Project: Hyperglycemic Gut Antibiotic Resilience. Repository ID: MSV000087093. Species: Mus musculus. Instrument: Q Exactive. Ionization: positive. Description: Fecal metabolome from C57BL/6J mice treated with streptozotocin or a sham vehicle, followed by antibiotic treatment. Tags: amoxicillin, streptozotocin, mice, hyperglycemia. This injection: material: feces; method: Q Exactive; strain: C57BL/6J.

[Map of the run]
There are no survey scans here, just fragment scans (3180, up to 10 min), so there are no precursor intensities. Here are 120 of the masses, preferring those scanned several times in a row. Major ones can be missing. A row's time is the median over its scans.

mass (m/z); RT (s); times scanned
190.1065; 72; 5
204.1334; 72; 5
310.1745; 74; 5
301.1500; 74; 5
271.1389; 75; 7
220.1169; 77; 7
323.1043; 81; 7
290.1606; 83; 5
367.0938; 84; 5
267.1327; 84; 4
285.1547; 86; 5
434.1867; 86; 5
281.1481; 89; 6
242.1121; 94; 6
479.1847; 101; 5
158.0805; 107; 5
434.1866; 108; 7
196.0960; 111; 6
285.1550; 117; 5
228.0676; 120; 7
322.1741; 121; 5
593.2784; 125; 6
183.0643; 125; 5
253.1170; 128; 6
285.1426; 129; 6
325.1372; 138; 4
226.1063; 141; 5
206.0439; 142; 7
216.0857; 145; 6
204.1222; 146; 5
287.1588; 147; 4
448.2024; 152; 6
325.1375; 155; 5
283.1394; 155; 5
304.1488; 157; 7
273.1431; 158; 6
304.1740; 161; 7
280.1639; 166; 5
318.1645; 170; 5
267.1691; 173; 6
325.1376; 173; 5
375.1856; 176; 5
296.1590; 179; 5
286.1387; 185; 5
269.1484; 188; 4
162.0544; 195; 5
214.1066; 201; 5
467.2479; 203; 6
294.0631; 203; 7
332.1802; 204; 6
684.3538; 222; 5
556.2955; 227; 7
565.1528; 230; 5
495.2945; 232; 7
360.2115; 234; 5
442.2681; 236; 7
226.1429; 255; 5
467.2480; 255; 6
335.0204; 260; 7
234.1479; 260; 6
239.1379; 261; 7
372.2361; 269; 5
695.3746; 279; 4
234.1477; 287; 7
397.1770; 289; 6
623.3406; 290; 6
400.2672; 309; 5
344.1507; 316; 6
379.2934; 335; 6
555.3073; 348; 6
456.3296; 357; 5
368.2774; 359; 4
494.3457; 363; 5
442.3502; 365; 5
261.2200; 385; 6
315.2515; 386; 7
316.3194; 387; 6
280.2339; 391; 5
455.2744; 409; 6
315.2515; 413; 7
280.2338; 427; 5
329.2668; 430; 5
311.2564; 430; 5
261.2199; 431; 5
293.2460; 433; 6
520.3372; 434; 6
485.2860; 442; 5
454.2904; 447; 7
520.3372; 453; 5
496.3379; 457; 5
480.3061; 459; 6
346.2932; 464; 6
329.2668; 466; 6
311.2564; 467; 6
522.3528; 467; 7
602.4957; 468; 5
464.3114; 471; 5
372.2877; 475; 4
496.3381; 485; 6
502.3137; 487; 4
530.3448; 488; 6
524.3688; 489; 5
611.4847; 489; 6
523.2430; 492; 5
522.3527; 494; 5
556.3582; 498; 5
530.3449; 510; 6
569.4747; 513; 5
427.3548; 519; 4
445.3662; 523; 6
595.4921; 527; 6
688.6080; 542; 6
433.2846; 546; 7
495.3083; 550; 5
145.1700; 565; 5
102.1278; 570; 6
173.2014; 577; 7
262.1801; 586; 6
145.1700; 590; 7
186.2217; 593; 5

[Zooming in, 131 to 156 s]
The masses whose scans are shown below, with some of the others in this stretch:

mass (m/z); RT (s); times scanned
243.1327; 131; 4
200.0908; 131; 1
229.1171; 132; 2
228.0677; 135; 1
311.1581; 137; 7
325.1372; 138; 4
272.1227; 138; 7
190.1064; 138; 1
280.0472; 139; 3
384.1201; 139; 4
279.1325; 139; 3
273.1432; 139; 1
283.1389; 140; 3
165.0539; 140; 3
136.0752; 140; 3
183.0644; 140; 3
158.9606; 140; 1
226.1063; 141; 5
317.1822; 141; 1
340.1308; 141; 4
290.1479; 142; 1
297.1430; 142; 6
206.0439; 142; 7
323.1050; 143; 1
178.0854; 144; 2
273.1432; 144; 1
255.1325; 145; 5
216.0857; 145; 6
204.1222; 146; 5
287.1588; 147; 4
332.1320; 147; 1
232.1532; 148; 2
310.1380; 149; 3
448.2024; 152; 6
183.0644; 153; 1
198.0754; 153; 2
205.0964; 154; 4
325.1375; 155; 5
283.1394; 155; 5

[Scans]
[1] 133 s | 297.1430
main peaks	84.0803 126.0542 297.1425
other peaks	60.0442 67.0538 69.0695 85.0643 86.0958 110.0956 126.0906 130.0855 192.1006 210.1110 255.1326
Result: The ion is C14H21N2O5+. (p = 1.00). Class: Carboxylic acids and derivatives.
Assigned peaks: 60.0442 C2H6NO+ | 67.0538 C5H7+ | 69.0695 C5H9+ | 84.0803 C5H10N+ | 85.0643 C5H9O+ | 86.0958 C5H12N+ | 110.0956 C7H12N+ (C7H9NO5 lost) | 126.0542 C6H8NO2+ (C8H13NO3 lost) | 126.0906 C7H12NO+ (C7H9NO4 lost) | 130.0855 C6H12NO2+ (C8H9NO3 lost) | 192.1006 C11H14NO2+ (C3H7NO3 lost) | 210.1110 C11H16NO3+ (C3H5NO2 lost) | 255.1326 C12H19N2O4+ (C2H2O lost) | 297.1425 C14H21N2O5+ (precursor)

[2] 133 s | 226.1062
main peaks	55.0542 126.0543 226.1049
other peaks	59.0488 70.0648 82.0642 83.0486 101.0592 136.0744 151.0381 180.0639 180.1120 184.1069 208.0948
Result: C11H16NO4+; most likely C11H15NO4 as [M+H]+. No structure assigned. (p = 0.90).
Possible structures for C11H15NO4 [M+H]+ (probability): 5-(3-hydroxy-2-methyl-4-oxo-1-pyridinyl)pentanoic acid, Cc1c(O)c(=O)ccn1CCCCC(=O)O 4% | Cc1cc(O)cc(=O)n1CCCCC(=O)O (in silico) 4% | 4-(3,4-dimethyl-2,5-dioxopyrrol-1-yl)pentanoic acid, CC1=C(C)C(=O)N(C(C)CCC(=O)O)C1=O 3% | other 89%
Assigned peaks: 55.0542 C4H7+ (C7H9NO4 lost) | 59.0488 C3H7O+ (C8H9NO3 lost) | 70.0648 C4H8N+ (C7H8O4 lost) | 82.0642 C5H8N+ (C6H8O4 lost) | 83.0486 C5H7O+ (C6H9NO3 lost) | 101.0592 C5H9O2+ (C6H7NO2 lost) | 126.0543 C6H8NO2+ (C5H8O2 lost) | 136.0744 C8H10NO+ (C3H6O3 lost) | 151.0381 C8H7O3+ (C3H9NO lost) | 180.0639 C9H10NO3+ (C2H6O lost) | 208.0948 C11H14NO3+ (H2O lost) | 226.1049 C11H16NO4+ (precursor)

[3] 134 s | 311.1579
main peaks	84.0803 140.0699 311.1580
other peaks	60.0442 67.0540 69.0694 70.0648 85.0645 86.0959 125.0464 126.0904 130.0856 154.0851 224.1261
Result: C15H23N2O5+; most likely C15H22N2O5 as [M+H]+. No structure assigned. (p = 0.97). Class: Carboxylic acids and derivatives.
Possible structures for C15H22N2O5 [M+H]+ (probability): COc1cn(CCCCC(NC(C)=O)C(=O)O)c(C)cc1=O (in silico) 7% | CCc1c(O)c(=O)ccn1CCCCC(NC(C)=O)C(=O)O (in silico) 3% | other 90%
Assigned peaks: 60.0442 C2H6NO+ | 67.0540 C5H7+ | 69.0694 C5H9+ | 70.0648 C4H8N+ | 84.0803 C5H10N+ | 85.0645 C5H9O+ | 86.0959 C5H12N+ | 125.0464 C6H7NO2+• | 126.0904 C7H12NO+ (C8H11NO4 lost) | 130.0856 C6H12NO2+ (C9H11NO3 lost) | 140.0699 C7H10NO2+ (C8H13NO3 lost) | 154.0851 C8H12NO2+ (C7H11NO3 lost) | 224.1261 C12H18NO3+ (C3H5NO2 lost) | 311.1580 C15H23N2O5+ (precursor)

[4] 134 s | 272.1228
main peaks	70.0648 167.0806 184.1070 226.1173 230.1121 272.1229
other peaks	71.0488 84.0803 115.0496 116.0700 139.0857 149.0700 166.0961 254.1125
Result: C11H18N3O5+; most likely C11H17N3O5 as [M+H]+. No structure assigned. (p = 0.85). Class: Carboxylic acids and derivatives.
Assigned peaks: 70.0648 C4H8N+ | 71.0488 C4H7O+ | 84.0803 C5H10N+ (C6H8N2O5 lost) | 115.0496 C4H7N2O2+ (C7H11NO3 lost) | 116.0700 C5H10NO2+ (C6H8N2O3 lost) | 139.0857 C7H11N2O+ (C4H7NO4 lost) | 149.0700 C8H9N2O+ (C3H9NO4 lost) | 166.0961 C8H12N3O+ (C3H6O4 lost) | 167.0806 C8H11N2O2+ (C3H7NO3 lost) | 184.1070 C8H14N3O2+ (C3H4O3 lost) | 226.1173 C10H16N3O3+ (CH2O2 lost) | 230.1121 C9H16N3O4+ (C2H2O lost) | 254.1125 C11H16N3O4+ (H2O lost) | 272.1229 C11H18N3O5+ (precursor)

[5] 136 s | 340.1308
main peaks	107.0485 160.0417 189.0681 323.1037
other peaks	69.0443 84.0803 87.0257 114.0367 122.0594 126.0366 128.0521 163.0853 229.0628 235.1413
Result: The ion is C15H22N3O4S+. (p = 0.93). Class: Carboxylic acids and derivatives.
Assigned peaks: 69.0443 C3H5N2+ | 84.0803 C5H10N+ | 87.0257 C4H7S+ | 107.0485 C7H7O+ | 114.0367 C5H8NS+ | 122.0594 C7H8NO+ | 126.0366 C6H8NS+ | 128.0521 C6H10NS+ | 160.0417 C6H10NO2S+ (C9H12N2O2 lost) | 163.0853 C9H11N2O+ (C6H11NO3S lost) | 189.0681 C7H13N2O2S+ (C8H9NO2 lost) | 229.0628 C9H13N2O3S+ (C6H9NO lost) | 323.1037 C15H19N2O4S+ (NH3 lost)

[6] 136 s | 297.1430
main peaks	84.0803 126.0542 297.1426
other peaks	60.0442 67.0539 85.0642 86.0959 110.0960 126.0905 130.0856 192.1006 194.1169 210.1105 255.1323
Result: The ion is C14H21N2O5+. (p = 1.00).
Assigned peaks: 60.0442 C2H6NO+ | 67.0539 C5H7+ | 84.0803 C5H10N+ | 85.0642 C5H9O+ | 86.0959 C5H12N+ | 110.0960 C7H12N+ (C7H9NO5 lost) | 126.0542 C6H8NO2+ (C8H13NO3 lost) | 126.0905 C7H12NO+ (C7H9NO4 lost) | 130.0856 C6H12NO2+ (C8H9NO3 lost) | 192.1006 C11H14NO2+ (C3H7NO3 lost) | 194.1169 C11H16NO2+ (C3H5NO3 lost) | 210.1105 C11H16NO3+ (C3H5NO2 lost) | 255.1323 C12H19N2O4+ (C2H2O lost) | 297.1426 C14H21N2O5+ (precursor)

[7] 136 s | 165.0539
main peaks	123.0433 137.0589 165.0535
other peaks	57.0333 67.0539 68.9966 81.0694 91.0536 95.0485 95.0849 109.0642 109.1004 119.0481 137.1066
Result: The ion is C9H9O3+. (p = 1.00).
Assigned peaks: 67.0539 C5H7+ (C4H2O3 lost) | 68.9966 C3HO2+ (C6H8O lost) | 81.0694 C6H9+ (C3O3 lost) | 91.0536 C7H7+ (C2H2O3 lost) | 109.0642 C7H9O+ (C2O2 lost) | 119.0481 C8H7O+ (CH2O2 lost) | 123.0433 C7H7O2+ (C2H2O lost) | 137.0589 C8H9O2+ (CO lost) | 165.0535 C9H9O3+ (precursor)

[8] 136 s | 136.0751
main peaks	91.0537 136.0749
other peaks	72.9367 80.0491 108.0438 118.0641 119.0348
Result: The ion is C8H10NO+. (p = 1.00).
Assigned peaks: 91.0537 C7H7+ (CH3NO lost) | 136.0749 C8H10NO+ (precursor)

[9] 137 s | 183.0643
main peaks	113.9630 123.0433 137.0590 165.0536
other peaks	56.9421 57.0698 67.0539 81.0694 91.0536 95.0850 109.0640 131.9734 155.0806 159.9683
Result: The ion is C9H11O4+. (p = 1.00).
Assigned peaks: 67.0539 C5H7+ (C4H4O4 lost) | 81.0694 C6H9+ (C3H2O4 lost) | 91.0536 C7H7+ (C2H4O4 lost) | 95.0850 C7H11+ (C2O4 lost) | 109.0640 C7H9O+ (C2H2O3 lost) | 123.0433 C7H7O2+ (C2H4O2 lost) | 137.0590 C8H9O2+ (CH2O2 lost) | 165.0536 C9H9O3+ (H2O lost)

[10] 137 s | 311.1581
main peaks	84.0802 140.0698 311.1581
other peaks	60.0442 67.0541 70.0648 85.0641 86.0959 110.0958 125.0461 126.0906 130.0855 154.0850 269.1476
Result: C15H23N2O5+; most likely C15H22N2O5 as [M+H]+. No structure assigned. (p = 0.97). Class: Carboxylic acids and derivatives.
Possible structures for C15H22N2O5 [M+H]+ (probability): COc1cn(CCCCC(NC(C)=O)C(=O)O)c(C)cc1=O (in silico) 7% | CCc1c(O)c(=O)ccn1CCCCC(NC(C)=O)C(=O)O (in silico) 3% | other 90%
Assigned peaks: 60.0442 C2H6NO+ | 67.0541 C5H7+ | 70.0648 C4H8N+ | 84.0802 C5H10N+ | 85.0641 C5H9O+ | 86.0959 C5H12N+ | 110.0958 C7H12N+ | 125.0461 C6H7NO2+• | 126.0906 C7H12NO+ (C8H11NO4 lost) | 130.0855 C6H12NO2+ (C9H11NO3 lost) | 140.0698 C7H10NO2+ (C8H13NO3 lost) | 154.0850 C8H12NO2+ (C7H11NO3 lost) | 269.1476 C13H21N2O4+ (C2H2O lost) | 311.1581 C15H23N2O5+ (precursor)

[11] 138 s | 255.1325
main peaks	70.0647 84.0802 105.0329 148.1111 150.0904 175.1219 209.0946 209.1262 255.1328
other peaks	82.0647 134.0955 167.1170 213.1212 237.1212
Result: The ion is C12H19N2O4+. (p = 0.97).
Possible structures for C12H18N2O4 [M+H]+ (probability): Pyridosine, Cc1cc(=O)c(O)cn1CCCCC(N)C(=O)O 6% | pyrraline, NC(CCCCn1c(C=O)ccc1CO)C(=O)O 4% | 2-acetamido-6-(5-oxo-2H-pyrrol-1-yl)hexanoic acid, CC(=O)NC(CCCCN1CC=CC1=O)C(=O)O 4% | other 86%
Assigned peaks: 70.0647 C4H8N+ (C8H11NO4 lost) | 82.0647 C5H8N+ (C7H11NO4 lost) | 84.0802 C5H10N+ (C7H9NO4 lost) | 105.0329 C7H5O+ (C5H14N2O3 lost) | 134.0955 C9H12N+ (C3H7NO4 lost) | 148.1111 C10H14N+ (C2H5NO4 lost) | 150.0904 C9H12NO+ (C3H7NO3 lost) | 167.1170 C9H15N2O+ (C3H4O3 lost) | 175.1219 C11H15N2+ (CH4O4 lost) | 213.1212 C10H17N2O3+ (C2H2O lost) | 237.1212 C12H17N2O3+ (H2O lost) | 255.1328 C12H19N2O4+ (precursor)

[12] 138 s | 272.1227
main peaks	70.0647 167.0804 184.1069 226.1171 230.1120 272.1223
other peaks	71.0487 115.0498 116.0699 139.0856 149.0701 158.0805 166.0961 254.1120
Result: The ion is C11H18N3O5+. (p = 1.00).
Assigned peaks: 70.0647 C4H8N+ | 115.0498 C4H7N2O2+ (C7H11NO3 lost) | 116.0699 C5H10NO2+ (C6H8N2O3 lost) | 139.0856 C7H11N2O+ (C4H7NO4 lost) | 149.0701 C8H9N2O+ (C3H9NO4 lost) | 166.0961 C8H12N3O+ (C3H6O4 lost) | 167.0804 C8H11N2O2+ (C3H7NO3 lost) | 184.1069 C8H14N3O2+ (C3H4O3 lost) | 226.1171 C10H16N3O3+ (CH2O2 lost) | 230.1120 C9H16N3O4+ (C2H2O lost) | 254.1120 C11H16N3O4+ (H2O lost) | 272.1223 C11H18N3O5+ (precursor)

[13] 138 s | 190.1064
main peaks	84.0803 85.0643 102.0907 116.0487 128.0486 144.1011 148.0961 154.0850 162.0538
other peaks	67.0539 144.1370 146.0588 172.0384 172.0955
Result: The ion is C8H16NO4+. (p = 0.99).
Assigned peaks: 67.0539 C5H7+ (C3H9NO4 lost) | 84.0803 C5H10N+ (C3H6O4 lost) | 85.0643 C5H9O+ (C3H7NO3 lost) | 102.0907 C5H12NO+ (C3H4O3 lost) | 144.1011 C7H14NO2+ (CH2O2 lost) | 148.0961 C6H14NO3+ (C2H2O lost) | 154.0850 C8H12NO2+ (2 H2O lost) | 172.0955 C8H14NO3+ (H2O lost)

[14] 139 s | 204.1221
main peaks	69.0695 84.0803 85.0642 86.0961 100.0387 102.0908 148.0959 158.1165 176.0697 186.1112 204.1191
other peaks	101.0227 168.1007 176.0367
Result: The ion is C9H18NO4+. (p = 1.00).
Assigned peaks: 69.0695 C5H9+ (C4H9NO4 lost) | 84.0803 C5H10N+ (C4H8O4 lost) | 85.0642 C5H9O+ (C4H9NO3 lost) | 86.0961 C5H12N+ (C4H6O4 lost) | 100.0387 C4H6NO2+ (C5H12O2 lost) | 101.0227 C4H5O3+ (C5H13NO lost) | 102.0908 C5H12NO+ (C4H6O3 lost) | 148.0959 C6H14NO3+ (C3H4O lost) | 158.1165 C8H16NO2+ (CH2O2 lost) | 168.1007 C9H14NO2+ (2 H2O lost) | 186.1112 C9H16NO3+ (H2O lost)

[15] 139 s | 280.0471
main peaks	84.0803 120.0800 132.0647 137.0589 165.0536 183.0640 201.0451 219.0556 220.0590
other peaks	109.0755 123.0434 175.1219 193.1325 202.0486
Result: Best ion formula, uncertain: C9H14NO7S+. (p = 0.54).
Assigned peaks: 123.0434 C7H7O2+ (C2H7NO5S lost) | 137.0589 C8H9O2+ (CH5NO5S lost) | 183.0640 C9H11O4+ (H3NO3S lost) | 201.0451 C8H11NO3S+•

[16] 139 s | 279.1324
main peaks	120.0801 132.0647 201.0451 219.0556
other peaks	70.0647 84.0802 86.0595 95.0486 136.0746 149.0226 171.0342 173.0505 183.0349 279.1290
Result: Best ion formula, uncertain: C14H19N2O4+.

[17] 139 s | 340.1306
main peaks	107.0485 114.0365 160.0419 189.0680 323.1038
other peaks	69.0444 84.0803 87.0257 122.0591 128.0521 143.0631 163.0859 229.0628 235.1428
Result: The ion is C15H22N3O4S+. (p = 0.93). Class: Carboxylic acids and derivatives.
Assigned peaks: 69.0444 C3H5N2+ | 84.0803 C5H10N+ | 87.0257 C4H7S+ | 107.0485 C7H7O+ | 114.0365 C5H8NS+ | 122.0591 C7H8NO+ | 128.0521 C6H10NS+ | 143.0631 C6H11N2S+ (C9H11NO4 lost) | 160.0419 C6H10NO2S+ (C9H12N2O2 lost) | 163.0859 C9H11N2O+ (C6H11NO3S lost) | 189.0680 C7H13N2O2S+ (C8H9NO2 lost) | 229.0628 C9H13N2O3S+ (C6H9NO lost) | 235.1428 C13H19N2O2+ (C2H3NO2S lost) | 323.1038 C15H19N2O4S+ (NH3 lost)

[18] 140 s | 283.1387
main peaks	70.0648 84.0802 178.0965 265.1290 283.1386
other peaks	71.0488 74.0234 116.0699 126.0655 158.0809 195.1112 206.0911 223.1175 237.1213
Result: C12H19N4O4+; most likely C12H18N4O4 as [M+H]+. No structure assigned. (p = 0.83). Class: Carboxylic acids and derivatives.
Possible structures for C12H18N4O4 [M+H]+ (probability): CC(=O)NC(CCCNc1nc(C)cc(=O)[nH]1)C(=O)O (in silico) 17% | other 83%
Assigned peaks: 70.0648 C4H8N+ | 71.0488 C4H7O+ | 74.0234 C2H4NO2+ | 84.0802 C5H10N+ (C7H9N3O4 lost) | 116.0699 C5H10NO2+ (C7H9N3O2 lost) | 126.0655 C5H8N3O+ (C7H11NO3 lost) | 158.0809 C7H12NO3+ (C5H7N3O lost) | 178.0965 C9H12N3O+ (C3H7NO3 lost) | 195.1112 C10H15N2O2+ (C2H4N2O2 lost) | 206.0911 C10H12N3O2+ (C2H7NO2 lost) | 223.1175 C10H15N4O2+ (C2H4O2 lost) | 265.1290 C12H17N4O3+ (H2O lost) | 283.1386 C12H19N4O4+ (precursor)

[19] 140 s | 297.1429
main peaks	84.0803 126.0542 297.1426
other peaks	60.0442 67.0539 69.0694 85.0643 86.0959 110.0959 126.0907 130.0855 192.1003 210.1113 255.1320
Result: C14H21N2O5+; most likely C14H20N2O5 as [M+H]+. No structure assigned. (p = 0.96). Class: Carboxylic acids and derivatives.
Possible structures for C14H20N2O5 [M+H]+ (probability): CC(=O)NC(CCCCn1cc(O)c(=O)cc1C)C(=O)O (in silico) 10% | CC(=O)NC(CCCCn1ccc(=O)c(O)c1C)C(=O)O (in silico) 7% | other 83%
Assigned peaks: 60.0442 C2H6NO+ | 67.0539 C5H7+ | 69.0694 C5H9+ | 84.0803 C5H10N+ | 85.0643 C5H9O+ | 86.0959 C5H12N+ | 110.0959 C7H12N+ (C7H9NO5 lost) | 126.0542 C6H8NO2+ (C8H13NO3 lost) | 126.0907 C7H12NO+ (C7H9NO4 lost) | 130.0855 C6H12NO2+ (C8H9NO3 lost) | 192.1003 C11H14NO2+ (C3H7NO3 lost) | 210.1113 C11H16NO3+ (C3H5NO2 lost) | 255.1320 C12H19N2O4+ (C2H2O lost) | 297.1426 C14H21N2O5+ (precursor)

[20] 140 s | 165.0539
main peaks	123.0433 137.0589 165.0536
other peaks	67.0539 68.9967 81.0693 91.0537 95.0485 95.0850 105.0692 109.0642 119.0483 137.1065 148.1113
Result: The ion is C9H9O3+. (p = 1.00).
Assigned peaks: 68.9967 C3HO2+ (C6H8O lost) | 81.0693 C6H9+ (C3O3 lost) | 91.0537 C7H7+ (C2H2O3 lost) | 109.0642 C7H9O+ (C2O2 lost) | 119.0483 C8H7O+ (CH2O2 lost) | 123.0433 C7H7O2+ (C2H2O lost) | 137.0589 C8H9O2+ (CO lost) | 165.0536 C9H9O3+ (precursor)

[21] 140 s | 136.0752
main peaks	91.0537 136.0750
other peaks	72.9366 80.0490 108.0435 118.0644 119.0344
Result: The ion is C8H10NO+. (p = 1.00). Class: Benzene and substituted derivatives.
Assigned peaks: 91.0537 C7H7+ (CH3NO lost) | 136.0750 C8H10NO+ (precursor)

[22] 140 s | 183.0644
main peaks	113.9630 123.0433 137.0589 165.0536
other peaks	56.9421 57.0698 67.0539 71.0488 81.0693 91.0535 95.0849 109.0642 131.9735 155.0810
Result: The ion is C9H11O4+. (p = 1.00).
Assigned peaks: 67.0539 C5H7+ (C4H4O4 lost) | 71.0488 C4H7O+ (C5H4O3 lost) | 81.0693 C6H9+ (C3H2O4 lost) | 91.0535 C7H7+ (C2H4O4 lost) | 95.0849 C7H11+ (C2O4 lost) | 109.0642 C7H9O+ (C2H2O3 lost) | 123.0433 C7H7O2+ (C2H4O2 lost) | 137.0589 C8H9O2+ (CH2O2 lost) | 165.0536 C9H9O3+ (H2O lost)

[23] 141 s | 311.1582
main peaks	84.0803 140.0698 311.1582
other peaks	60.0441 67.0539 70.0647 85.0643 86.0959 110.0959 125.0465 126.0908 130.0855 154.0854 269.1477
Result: C15H23N2O5+; most likely C15H22N2O5 as [M+H]+. No structure assigned. (p = 0.97). Class: Carboxylic acids and derivatives.
Possible structures for C15H22N2O5 [M+H]+ (probability): COc1cn(CCCCC(NC(C)=O)C(=O)O)c(C)cc1=O (in silico) 7% | CCc1c(O)c(=O)ccn1CCCCC(NC(C)=O)C(=O)O (in silico) 3% | other 90%
Assigned peaks: 60.0441 C2H6NO+ | 67.0539 C5H7+ | 70.0647 C4H8N+ | 84.0803 C5H10N+ | 85.0643 C5H9O+ | 86.0959 C5H12N+ | 110.0959 C7H12N+ | 125.0465 C6H7NO2+• | 126.0908 C7H12NO+ (C8H11NO4 lost) | 130.0855 C6H12NO2+ (C9H11NO3 lost) | 140.0698 C7H10NO2+ (C8H13NO3 lost) | 154.0854 C8H12NO2+ (C7H11NO3 lost) | 269.1477 C13H21N2O4+ (C2H2O lost) | 311.1582 C15H23N2O5+ (precursor)

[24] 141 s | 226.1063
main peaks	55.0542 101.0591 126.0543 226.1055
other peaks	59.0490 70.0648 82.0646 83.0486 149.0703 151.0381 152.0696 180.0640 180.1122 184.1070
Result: C11H16NO4+; most likely C11H15NO4 as [M+H]+. No structure assigned. (p = 0.90).
Possible structures for C11H15NO4 [M+H]+ (probability): 5-(3-hydroxy-2-methyl-4-oxo-1-pyridinyl)pentanoic acid, Cc1c(O)c(=O)ccn1CCCCC(=O)O 17% | Cc1cc(O)cc(=O)n1CCCCC(=O)O (in silico) 6% | other 77%
Assigned peaks: 55.0542 C4H7+ (C7H9NO4 lost) | 59.0490 C3H7O+ (C8H9NO3 lost) | 70.0648 C4H8N+ (C7H8O4 lost) | 83.0486 C5H7O+ (C6H9NO3 lost) | 101.0591 C5H9O2+ (C6H7NO2 lost) | 126.0543 C6H8NO2+ (C5H8O2 lost) | 151.0381 C8H7O3+ (C3H9NO lost) | 226.1055 C11H16NO4+ (precursor)

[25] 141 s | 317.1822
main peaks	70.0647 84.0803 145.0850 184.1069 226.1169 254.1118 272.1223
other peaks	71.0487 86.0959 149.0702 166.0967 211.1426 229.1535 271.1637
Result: By mass alone: 166.0967 C8H12N3O+, 145.0850 C7H13O3+, 86.0959 C5H12N+, 84.0803 C5H10N+, 71.0487 C4H7O+, 70.0647 C4H8N+.

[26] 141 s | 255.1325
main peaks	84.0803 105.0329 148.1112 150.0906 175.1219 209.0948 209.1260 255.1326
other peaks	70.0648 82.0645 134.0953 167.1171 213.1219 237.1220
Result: The ion is C12H19N2O4+. (p = 0.97). Class: Carboxylic acids and derivatives.
Assigned peaks: 70.0648 C4H8N+ (C8H11NO4 lost) | 82.0645 C5H8N+ (C7H11NO4 lost) | 84.0803 C5H10N+ (C7H9NO4 lost) | 105.0329 C7H5O+ (C5H14N2O3 lost) | 134.0953 C9H12N+ (C3H7NO4 lost) | 148.1112 C10H14N+ (C2H5NO4 lost) | 150.0906 C9H12NO+ (C3H7NO3 lost) | 167.1171 C9H15N2O+ (C3H4O3 lost) | 175.1219 C11H15N2+ (CH4O4 lost) | 213.1219 C10H17N2O3+ (C2H2O lost) | 237.1220 C12H17N2O3+ (H2O lost) | 255.1326 C12H19N2O4+ (precursor)

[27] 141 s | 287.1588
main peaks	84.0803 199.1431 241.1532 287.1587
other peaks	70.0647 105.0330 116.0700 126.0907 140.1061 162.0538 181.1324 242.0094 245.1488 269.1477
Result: C13H23N2O5+; most likely C13H22N2O5 as [M+H]+. No structure assigned. (p = 0.98). Class: Carboxylic acids and derivatives.
Possible structures for C13H22N2O5 [M+H]+ (probability): CC(=O)NC(CCCCN1CCCC1C(=O)O)C(=O)O (in silico) 19% | other 81%
Assigned peaks: 70.0647 C4H8N+ | 84.0803 C5H10N+ | 105.0330 C7H5O+ | 116.0700 C5H10NO2+ (C8H13NO3 lost) | 126.0907 C7H12NO+ (C6H11NO4 lost) | 140.1061 C8H14NO+ (C5H9NO4 lost) | 181.1324 C10H17N2O+ (C3H6O4 lost) | 199.1431 C10H19N2O2+ (C3H4O3 lost) | 241.1532 C12H21N2O3+ (CH2O2 lost) | 245.1488 C11H21N2O4+ (C2H2O lost) | 269.1477 C13H21N2O4+ (H2O lost) | 287.1587 C13H23N2O5+ (precursor)

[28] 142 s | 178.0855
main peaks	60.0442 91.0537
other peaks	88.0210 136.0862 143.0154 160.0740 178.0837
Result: The ion is C10H12NO2+. (p = 1.00). Class: Benzene and substituted derivatives.
Assigned peaks: 60.0442 C2H6NO+ (C8H6O lost) | 91.0537 C7H7+ (C3H5NO2 lost) | 178.0837 C10H12NO2+ (precursor)

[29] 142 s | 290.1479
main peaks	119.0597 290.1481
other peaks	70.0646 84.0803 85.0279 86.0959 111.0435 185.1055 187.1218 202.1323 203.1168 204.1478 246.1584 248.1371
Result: Formula C15H19N3O3 ([M+H]+), rings plus double bonds: 8. No structure assigned.
Assigned peaks: 70.0646 C4H8N+ | 84.0803 C5H10N+ | 85.0279 C4H5O2+ | 86.0959 C5H12N+ | 111.0435 C6H7O2+ (C9H13N3O lost) | 119.0597 C7H7N2+ (C8H13NO3 lost) | 185.1055 C12H13N2+ (C3H7NO3 lost) | 187.1218 C12H15N2+ (C3H5NO3 lost) | 202.1323 C12H16N3+ (C3H4O3 lost) | 203.1168 C12H15N2O+ (C3H5NO2 lost) | 204.1478 C12H18N3+ (C3H2O3 lost) | 246.1584 C14H20N3O+ (CO2 lost) | 248.1371 C13H18N3O2+ (C2H2O lost) | 290.1481 C15H20N3O3+ (precursor)

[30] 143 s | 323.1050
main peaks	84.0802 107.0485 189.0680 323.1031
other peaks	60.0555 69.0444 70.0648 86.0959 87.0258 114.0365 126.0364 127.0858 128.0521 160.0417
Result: C15H19N2O4S+; most likely C15H18N2O4S as [M+H]+. No structure assigned. (p = 0.76).
Assigned peaks: 69.0444 C3H5N2+ | 70.0648 C4H8N+ | 84.0802 C5H10N+ | 86.0959 C5H12N+ | 87.0258 C4H7S+ | 107.0485 C7H7O+ | 114.0365 C5H8NS+ | 126.0364 C6H8NS+ (C9H11NO4 lost) | 127.0858 C6H11N2O+ (C9H8O3S lost) | 128.0521 C6H10NS+ (C9H9NO4 lost) | 160.0417 C6H10NO2S+ (C9H9NO2 lost) | 189.0680 C7H13N2O2S+ (C8H6O2 lost) | 323.1031 C15H19N2O4S+ (precursor)

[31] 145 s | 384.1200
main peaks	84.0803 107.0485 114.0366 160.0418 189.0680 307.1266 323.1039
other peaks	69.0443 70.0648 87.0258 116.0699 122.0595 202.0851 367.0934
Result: C16H22N3O6S+; most likely C16H21N3O6S as [M+H]+. No structure assigned. (p = 0.80). Class: Carboxylic acids and derivatives.
Possible structures for C16H21N3O6S [M+H]+ (probability): amoxicilloic acid, CC1(C)SC(C(NC(=O)C(N)c2ccc(O)cc2)C(=O)O)NC1C(=O)O 50% | CC(C)(S)C(N=CC(NC(=O)C(N)c1ccc(O)cc1)C(=O)O)C(=O)O 4% | other 46%
Assigned peaks: 69.0443 C3H5N2+ | 70.0648 C4H8N+ | 84.0803 C5H10N+ | 87.0258 C4H7S+ | 107.0485 C7H7O+ | 114.0366 C5H8NS+ | 116.0699 C5H10NO2+ | 122.0595 C7H8NO+ | 160.0418 C6H10NO2S+ | 202.0851 C12H12NO2+ (C4H10N2O4S lost) | 307.1266 C15H19N2O5+ (CH3NOS lost) | 323.1039 C15H19N2O4S+ (CH3NO2 lost) | 367.0934 C16H19N2O6S+ (NH3 lost)

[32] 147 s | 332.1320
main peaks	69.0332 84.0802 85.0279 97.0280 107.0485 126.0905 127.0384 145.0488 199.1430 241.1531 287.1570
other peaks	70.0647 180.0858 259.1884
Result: The ion is C14H22NO8+. (p = 1.00).
Assigned peaks: 69.0332 C4H5O+ | 85.0279 C4H5O2+ | 97.0280 C5H5O2+ | 107.0485 C7H7O+ | 127.0384 C6H7O3+ | 145.0488 C6H9O4+ (C8H13NO4 lost) | 180.0858 C6H14NO5+ (C8H8O3 lost)

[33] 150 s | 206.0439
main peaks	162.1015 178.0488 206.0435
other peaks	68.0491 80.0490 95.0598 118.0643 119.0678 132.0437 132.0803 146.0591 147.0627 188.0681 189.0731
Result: Likely xanthurenic acid, O=C(O)c1cc(O)c2cccc(O)c2n1 (C10H7NO4, [M+H]+). (p = 0.71).
Possible structures for C10H7NO4 [M+H]+ (probability): xanthurenic acid, O=C(O)c1cc(O)c2cccc(O)c2n1 71% | other 29%
Assigned peaks: 118.0643 C8H8N+ (C2O4 lost) | 132.0437 C8H6NO+ (C2H2O3 lost) | 178.0488 C9H8NO3+ (CO lost) | 206.0435 C10H8NO4+ (precursor)

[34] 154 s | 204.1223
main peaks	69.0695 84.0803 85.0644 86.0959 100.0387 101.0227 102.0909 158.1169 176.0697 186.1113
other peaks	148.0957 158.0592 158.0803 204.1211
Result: The ion is C9H18NO4+. (p = 0.91).
Assigned peaks: 69.0695 C5H9+ (C4H9NO4 lost) | 84.0803 C5H10N+ (C4H8O4 lost) | 85.0644 C5H9O+ (C4H9NO3 lost) | 86.0959 C5H12N+ (C4H6O4 lost) | 100.0387 C4H6NO2+ (C5H12O2 lost) | 101.0227 C4H5O3+ (C5H13NO lost) | 102.0909 C5H12NO+ (C4H6O3 lost) | 148.0957 C6H14NO3+ (C3H4O lost) | 158.0803 C7H12NO3+ (C2H6O lost) | 158.1169 C8H16NO2+ (CH2O2 lost) | 186.1113 C9H16NO3+ (H2O lost) | 204.1211 C9H18NO4+ (precursor)

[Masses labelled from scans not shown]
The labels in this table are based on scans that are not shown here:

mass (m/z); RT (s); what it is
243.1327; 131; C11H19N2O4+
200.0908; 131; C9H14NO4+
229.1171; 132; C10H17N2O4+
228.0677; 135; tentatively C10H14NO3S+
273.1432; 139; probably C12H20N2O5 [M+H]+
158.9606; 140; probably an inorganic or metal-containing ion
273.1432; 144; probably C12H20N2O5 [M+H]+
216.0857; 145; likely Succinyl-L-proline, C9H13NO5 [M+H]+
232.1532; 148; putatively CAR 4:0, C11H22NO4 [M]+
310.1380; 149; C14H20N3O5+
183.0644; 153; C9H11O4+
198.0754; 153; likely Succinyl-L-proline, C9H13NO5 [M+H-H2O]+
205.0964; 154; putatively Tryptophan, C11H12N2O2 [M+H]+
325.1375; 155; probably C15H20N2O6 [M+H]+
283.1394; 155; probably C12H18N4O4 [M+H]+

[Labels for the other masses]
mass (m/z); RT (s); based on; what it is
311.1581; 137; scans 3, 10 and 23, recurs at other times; probably C15H22N2O5 [M+H]+ (perhaps background, or a peak's tail)
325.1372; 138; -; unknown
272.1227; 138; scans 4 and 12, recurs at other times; probably C11H17N3O5 [M+H]+ (perhaps background, or a peak's tail)
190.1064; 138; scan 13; C8H16NO4+
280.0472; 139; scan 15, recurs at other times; tentatively C9H14NO7S+ (perhaps background, or a peak's tail)
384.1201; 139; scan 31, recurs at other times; probably C16H21N3O6S [M+H]+ (perhaps background, or a peak's tail)
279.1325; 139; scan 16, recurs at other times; tentatively C14H19N2O4+ (perhaps background, or a peak's tail)
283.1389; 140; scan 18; probably C12H18N4O4 [M+H]+
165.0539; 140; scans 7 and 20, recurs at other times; C9H9O3+ (perhaps background, or a peak's tail)
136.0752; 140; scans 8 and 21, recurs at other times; C8H10NO+ (perhaps background, or a peak's tail)
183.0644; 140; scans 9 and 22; C9H11O4+
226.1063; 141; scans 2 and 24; probably C11H15NO4 [M+H]+
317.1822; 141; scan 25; unknown
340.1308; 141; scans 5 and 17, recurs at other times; C15H22N3O4S+ (perhaps background, or a peak's tail)
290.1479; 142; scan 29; probably C15H19N3O3 [M+H]+
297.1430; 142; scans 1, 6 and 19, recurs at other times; probably C14H20N2O5 [M+H]+ (perhaps background, or a peak's tail)
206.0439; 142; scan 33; likely xanthurenic acid, C10H7NO4 [M+H]+
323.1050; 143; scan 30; probably C15H18N2O4S [M+H]+
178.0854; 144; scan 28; C10H12NO2+
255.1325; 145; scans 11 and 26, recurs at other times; C12H19N2O4+ (perhaps background, or a peak's tail)
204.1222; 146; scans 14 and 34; C9H18NO4+
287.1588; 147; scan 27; probably C13H22N2O5 [M+H]+
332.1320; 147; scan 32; C14H22NO8+
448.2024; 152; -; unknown